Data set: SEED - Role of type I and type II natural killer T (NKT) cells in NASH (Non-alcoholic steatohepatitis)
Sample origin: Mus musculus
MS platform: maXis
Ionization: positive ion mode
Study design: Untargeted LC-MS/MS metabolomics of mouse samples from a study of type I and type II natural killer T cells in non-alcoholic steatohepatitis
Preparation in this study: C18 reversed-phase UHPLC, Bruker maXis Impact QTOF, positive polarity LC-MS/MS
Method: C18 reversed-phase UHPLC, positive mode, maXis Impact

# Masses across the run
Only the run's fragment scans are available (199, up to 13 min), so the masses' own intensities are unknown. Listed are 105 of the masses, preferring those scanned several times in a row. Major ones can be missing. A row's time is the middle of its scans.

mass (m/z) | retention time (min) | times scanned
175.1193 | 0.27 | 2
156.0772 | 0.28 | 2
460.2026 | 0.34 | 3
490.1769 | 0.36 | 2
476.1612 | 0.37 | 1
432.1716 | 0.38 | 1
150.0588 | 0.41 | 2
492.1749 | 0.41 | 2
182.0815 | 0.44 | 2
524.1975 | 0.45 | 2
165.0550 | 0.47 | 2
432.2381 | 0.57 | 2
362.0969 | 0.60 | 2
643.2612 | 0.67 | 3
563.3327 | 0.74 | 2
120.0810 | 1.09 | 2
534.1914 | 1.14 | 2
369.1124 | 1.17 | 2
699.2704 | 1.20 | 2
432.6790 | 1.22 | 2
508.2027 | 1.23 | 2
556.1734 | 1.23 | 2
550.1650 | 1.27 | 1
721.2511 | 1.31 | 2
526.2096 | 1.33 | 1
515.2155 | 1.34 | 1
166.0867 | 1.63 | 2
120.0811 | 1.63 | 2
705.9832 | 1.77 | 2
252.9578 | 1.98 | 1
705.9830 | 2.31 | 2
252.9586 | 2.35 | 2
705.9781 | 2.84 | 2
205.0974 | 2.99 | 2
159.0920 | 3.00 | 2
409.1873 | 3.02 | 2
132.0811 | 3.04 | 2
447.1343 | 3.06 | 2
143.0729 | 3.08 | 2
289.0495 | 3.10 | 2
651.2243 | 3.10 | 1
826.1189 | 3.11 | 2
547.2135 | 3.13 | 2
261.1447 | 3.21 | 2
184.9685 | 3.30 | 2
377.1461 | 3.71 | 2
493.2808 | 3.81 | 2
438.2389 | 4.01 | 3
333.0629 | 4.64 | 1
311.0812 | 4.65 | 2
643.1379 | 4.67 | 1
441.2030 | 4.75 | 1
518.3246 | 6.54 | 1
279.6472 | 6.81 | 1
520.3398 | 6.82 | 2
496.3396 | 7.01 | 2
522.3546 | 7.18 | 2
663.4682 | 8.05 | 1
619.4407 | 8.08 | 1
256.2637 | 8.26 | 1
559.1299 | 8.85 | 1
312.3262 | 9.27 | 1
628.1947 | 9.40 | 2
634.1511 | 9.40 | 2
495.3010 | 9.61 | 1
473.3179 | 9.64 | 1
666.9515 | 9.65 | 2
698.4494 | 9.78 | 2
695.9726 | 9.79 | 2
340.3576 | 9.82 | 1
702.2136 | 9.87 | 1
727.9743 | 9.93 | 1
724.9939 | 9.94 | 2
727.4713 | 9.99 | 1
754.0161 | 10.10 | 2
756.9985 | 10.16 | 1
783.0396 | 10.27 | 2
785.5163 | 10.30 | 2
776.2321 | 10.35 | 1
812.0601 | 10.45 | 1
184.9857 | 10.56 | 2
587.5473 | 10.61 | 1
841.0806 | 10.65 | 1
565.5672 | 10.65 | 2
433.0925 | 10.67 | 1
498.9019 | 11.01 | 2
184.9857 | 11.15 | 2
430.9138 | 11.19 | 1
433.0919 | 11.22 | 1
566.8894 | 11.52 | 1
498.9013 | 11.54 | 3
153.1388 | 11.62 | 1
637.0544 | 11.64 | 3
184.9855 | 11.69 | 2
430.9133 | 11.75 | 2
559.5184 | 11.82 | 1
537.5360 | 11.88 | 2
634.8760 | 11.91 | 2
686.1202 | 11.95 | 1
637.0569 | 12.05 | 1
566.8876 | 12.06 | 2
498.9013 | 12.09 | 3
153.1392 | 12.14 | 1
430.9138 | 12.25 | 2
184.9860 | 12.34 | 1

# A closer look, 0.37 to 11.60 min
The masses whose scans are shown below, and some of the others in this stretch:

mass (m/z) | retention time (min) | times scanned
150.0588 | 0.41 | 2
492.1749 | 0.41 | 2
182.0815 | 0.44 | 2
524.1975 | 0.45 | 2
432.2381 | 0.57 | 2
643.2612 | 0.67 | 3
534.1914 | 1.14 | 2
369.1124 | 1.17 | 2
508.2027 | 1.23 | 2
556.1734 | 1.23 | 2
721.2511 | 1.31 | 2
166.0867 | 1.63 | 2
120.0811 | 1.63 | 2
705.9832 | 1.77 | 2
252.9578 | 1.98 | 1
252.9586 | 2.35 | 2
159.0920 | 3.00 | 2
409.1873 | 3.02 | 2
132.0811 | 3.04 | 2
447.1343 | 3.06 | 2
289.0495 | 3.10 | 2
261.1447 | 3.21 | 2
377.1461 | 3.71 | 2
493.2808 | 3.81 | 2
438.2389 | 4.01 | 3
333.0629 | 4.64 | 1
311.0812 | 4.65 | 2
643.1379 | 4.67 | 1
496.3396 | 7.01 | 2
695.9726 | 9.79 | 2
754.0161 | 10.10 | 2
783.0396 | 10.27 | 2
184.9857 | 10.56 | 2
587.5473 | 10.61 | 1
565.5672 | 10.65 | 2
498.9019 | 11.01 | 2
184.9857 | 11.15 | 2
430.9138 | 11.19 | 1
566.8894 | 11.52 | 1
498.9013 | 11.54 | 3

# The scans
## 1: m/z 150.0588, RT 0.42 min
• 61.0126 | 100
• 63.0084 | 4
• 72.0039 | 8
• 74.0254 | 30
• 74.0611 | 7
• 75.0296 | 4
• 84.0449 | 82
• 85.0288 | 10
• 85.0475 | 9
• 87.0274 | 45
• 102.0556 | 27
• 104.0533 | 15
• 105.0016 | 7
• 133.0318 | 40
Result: The ion is C5H12NO2S+. Estimated probability 1.00. Likely class: Carboxylic acids and derivatives.
Assigned peaks:
74.0611 C3H8NO+ (loss of C2H4OS)
84.0449 C4H6NO+
85.0288 C4H5O2+
87.0274 C4H7S+ (loss of CH5NO2)
102.0556 C4H8NO2+ (loss of CH4S)
104.0533 C4H10NS+ (loss of CH2O2)
105.0016 C3H5O2S+ (loss of C2H7N)
133.0318 C5H9O2S+ (loss of NH3)

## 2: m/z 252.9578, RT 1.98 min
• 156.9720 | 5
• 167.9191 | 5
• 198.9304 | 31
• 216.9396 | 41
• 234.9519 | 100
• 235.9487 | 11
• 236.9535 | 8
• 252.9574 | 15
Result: Reads as inorganic or metal-containing ion. Estimated probability 0.80.

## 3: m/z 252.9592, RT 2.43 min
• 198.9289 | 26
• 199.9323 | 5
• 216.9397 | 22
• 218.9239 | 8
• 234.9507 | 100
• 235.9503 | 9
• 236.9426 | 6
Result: Reads as inorganic or metal-containing ion. Estimated probability 0.80.

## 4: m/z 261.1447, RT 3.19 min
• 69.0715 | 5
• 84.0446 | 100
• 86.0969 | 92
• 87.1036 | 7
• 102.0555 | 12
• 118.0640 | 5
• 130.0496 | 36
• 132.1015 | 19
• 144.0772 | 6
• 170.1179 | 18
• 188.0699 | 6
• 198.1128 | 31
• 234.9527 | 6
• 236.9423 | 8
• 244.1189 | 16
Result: [M+H]+ of C11H20N2O5; a weak lead is gamma-Glutamylleucine, CC(C)CC(NC(=O)CCC(N)C(=O)O)C(=O)O or something close to it. Estimated probability 0.57.
Assigned peaks:
84.0446 C4H6NO+
86.0969 C5H12N+
102.0555 C4H8NO2+
130.0496 C5H8NO3+
132.1015 C6H14NO2+
170.1179 C9H16NO2+ (loss of C2H5NO3)
198.1128 C10H16NO3+ (loss of CH5NO2)
244.1189 C11H18NO5+ (loss of NH3)

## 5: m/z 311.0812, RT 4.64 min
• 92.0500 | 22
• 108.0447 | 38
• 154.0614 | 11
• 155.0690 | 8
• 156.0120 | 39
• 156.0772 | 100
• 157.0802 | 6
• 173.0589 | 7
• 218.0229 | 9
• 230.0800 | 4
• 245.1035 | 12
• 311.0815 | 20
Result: [M+H]+ of C12H14N4O4S, probably Sulfadimethoxine, COc1cc(NS(=O)(=O)c2ccc(N)cc2)nc(OC)n1. Estimated probability 0.79.
Candidates for C12H14N4O4S [M+H]+, with the chance of each:
Sulfadimethoxine, COc1cc(NS(=O)(=O)c2ccc(N)cc2)nc(OC)n1, p=79%
sulphamoprine, COc1cc(OC)nc(NS(=O)(=O)c2ccc(N)cc2)n1, p=9%
Sulfadoxine, COc1ncnc(NS(=O)(=O)c2ccc(N)cc2)c1OC, p=5%
other, p=7%
Assigned peaks:
92.0500 C6H6N+
108.0447 C6H6NO+
154.0614 C6H8N3O2+
156.0120 C6H6NO2S+
156.0772 C6H10N3O2+
218.0229 C6H8N3O4S+ (loss of C6H7N)
245.1035 C12H13N4O2+ (loss of H2O2S)
311.0815 C12H15N4O4S+ (precursor)

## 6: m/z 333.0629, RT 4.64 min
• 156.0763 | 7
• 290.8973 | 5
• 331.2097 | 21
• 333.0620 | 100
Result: Elutes with scan 5, and the two masses fit one molecule, C12H14N4O4S, as [M+H]+ there and [M+Na]+ here. That would make the ion C12H14N4NaO4S+.

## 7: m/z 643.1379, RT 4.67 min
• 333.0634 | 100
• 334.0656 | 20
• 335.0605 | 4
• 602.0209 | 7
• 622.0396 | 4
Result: Comes out with scan 5, and together they fit one molecule, C12H14N4O4S, as [M+H]+ there and [2M+Na]+ here. So this ion is probably C24H28N8NaO8S2+.

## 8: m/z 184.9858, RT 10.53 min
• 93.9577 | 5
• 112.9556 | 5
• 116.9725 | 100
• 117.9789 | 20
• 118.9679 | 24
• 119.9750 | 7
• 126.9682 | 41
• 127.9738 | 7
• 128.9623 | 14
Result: Reads as inorganic or metal-containing ion. Estimated probability 0.80.

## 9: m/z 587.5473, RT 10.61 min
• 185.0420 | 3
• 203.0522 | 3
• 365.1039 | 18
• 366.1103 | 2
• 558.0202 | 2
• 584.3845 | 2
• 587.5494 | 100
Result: Ion formula probably C36H72N2NaO2+. This ion alone may not settle the call.

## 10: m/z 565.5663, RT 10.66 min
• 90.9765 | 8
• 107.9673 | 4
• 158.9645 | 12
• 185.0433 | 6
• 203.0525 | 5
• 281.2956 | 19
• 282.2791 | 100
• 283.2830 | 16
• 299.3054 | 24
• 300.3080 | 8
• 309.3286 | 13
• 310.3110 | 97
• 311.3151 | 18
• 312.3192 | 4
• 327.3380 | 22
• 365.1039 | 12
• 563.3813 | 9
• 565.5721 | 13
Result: Ion formula probably C36H73N2O2+. The call may need more than this one scan. Estimated probability 0.80.
Candidates for C36H72N2O2 [M+H]+, with the chance of each:
N-[2-(hexadecanoylamino)ethyl]octadecanamide, CCCCCCCCCCCCCCCCCC(=O)NCCNC(=O)CCCCCCCCCCCCCCC, p=11%
CCCCCCCCCCCCCCCC(=O)NCCN(CC)C(=O)CCCCCCCCCCCCCCC (in silico), p=5%
other, p=84%
Assigned peaks:
281.2956 C18H37N2+
282.2791 C18H36NO+
299.3054 C18H39N2O+
310.3110 C20H40NO+
327.3380 C20H43N2O+
565.5721 C36H73N2O2+ (precursor)

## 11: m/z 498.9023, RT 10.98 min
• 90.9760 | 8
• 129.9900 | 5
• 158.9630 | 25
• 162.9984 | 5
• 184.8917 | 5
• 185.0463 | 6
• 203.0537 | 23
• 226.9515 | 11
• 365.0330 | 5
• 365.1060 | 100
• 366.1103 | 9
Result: Reads as salt cluster ion. This scan alone may not settle the call. Estimated probability 0.93.

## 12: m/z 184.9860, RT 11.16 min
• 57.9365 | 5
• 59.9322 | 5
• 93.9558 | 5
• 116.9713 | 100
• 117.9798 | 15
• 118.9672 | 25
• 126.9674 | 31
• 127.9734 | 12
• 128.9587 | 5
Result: Reads as inorganic or metal-containing ion. Estimated probability 0.80.

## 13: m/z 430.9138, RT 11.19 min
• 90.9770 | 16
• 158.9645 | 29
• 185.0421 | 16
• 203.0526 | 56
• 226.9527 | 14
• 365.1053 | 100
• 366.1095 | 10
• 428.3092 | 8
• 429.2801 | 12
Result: Reads as salt cluster ion. Estimated probability 0.81.

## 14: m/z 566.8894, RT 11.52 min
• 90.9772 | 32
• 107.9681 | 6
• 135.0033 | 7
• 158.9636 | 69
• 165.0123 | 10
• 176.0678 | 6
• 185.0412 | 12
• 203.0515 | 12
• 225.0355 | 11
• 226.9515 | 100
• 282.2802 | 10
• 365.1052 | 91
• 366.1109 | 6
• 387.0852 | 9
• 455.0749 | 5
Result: Reads as salt cluster ion. This scan alone may not settle the call. Estimated probability 0.80.

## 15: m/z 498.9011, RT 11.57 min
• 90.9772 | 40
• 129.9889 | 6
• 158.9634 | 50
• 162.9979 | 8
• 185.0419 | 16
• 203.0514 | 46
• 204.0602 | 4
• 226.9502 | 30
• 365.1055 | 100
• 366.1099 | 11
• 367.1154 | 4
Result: Reads as salt cluster ion. This scan alone may not settle the call. Estimated probability 0.94.

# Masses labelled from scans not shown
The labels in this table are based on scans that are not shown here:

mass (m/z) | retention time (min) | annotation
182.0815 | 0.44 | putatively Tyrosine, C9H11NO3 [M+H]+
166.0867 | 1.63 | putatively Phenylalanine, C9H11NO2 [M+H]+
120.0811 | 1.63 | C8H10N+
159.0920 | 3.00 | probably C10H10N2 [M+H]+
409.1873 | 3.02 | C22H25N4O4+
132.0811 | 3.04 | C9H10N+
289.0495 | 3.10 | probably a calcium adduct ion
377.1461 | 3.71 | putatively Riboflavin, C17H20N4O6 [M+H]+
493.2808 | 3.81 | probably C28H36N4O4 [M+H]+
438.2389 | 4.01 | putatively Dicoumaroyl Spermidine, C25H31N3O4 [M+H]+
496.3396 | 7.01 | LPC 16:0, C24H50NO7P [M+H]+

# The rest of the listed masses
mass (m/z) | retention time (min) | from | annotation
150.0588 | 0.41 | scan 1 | C5H12NO2S+
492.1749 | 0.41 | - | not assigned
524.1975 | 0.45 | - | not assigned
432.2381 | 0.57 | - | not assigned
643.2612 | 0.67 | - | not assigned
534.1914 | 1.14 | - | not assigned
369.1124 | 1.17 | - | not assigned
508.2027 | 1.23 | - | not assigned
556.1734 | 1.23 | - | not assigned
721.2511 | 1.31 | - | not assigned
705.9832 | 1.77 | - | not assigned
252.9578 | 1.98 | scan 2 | probably an inorganic or metal-containing ion
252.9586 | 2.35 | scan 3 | probably an inorganic or metal-containing ion
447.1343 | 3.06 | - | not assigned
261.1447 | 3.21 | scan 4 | tentatively gamma-Glutamylleucine or an isomer, C11H20N2O5 [M+H]+
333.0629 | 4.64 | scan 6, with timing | probably [M+Na]+ of the molecule that gives 311.0812 (likely Sulfadimethoxine), often an added standard
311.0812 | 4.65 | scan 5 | likely Sulfadimethoxine, C12H14N4O4S [M+H]+, often an added standard
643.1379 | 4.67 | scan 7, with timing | probably [2M+Na]+ of the molecule that gives 311.0812 (likely Sulfadimethoxine), often an added standard
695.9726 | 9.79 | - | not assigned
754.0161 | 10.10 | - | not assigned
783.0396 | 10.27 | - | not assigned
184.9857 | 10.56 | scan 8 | probably an inorganic or metal-containing ion
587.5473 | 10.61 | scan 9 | tentatively C36H72N2NaO2+
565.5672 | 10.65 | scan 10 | tentatively C36H73N2O2+
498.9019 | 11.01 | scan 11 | probably a salt cluster ion
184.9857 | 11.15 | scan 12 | probably an inorganic or metal-containing ion
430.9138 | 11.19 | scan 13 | probably a salt cluster ion
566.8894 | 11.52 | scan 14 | probably a salt cluster ion
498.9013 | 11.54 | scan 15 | probably a salt cluster ion

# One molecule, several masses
- At 4.65 min, 3 masses probably come from one molecule, likely Sulfadimethoxine (C12H14N4O4S), often an added standard: 311.0812 [M+H]+, 333.0629 [M+Na]+ and 643.1379 [2M+Na]+.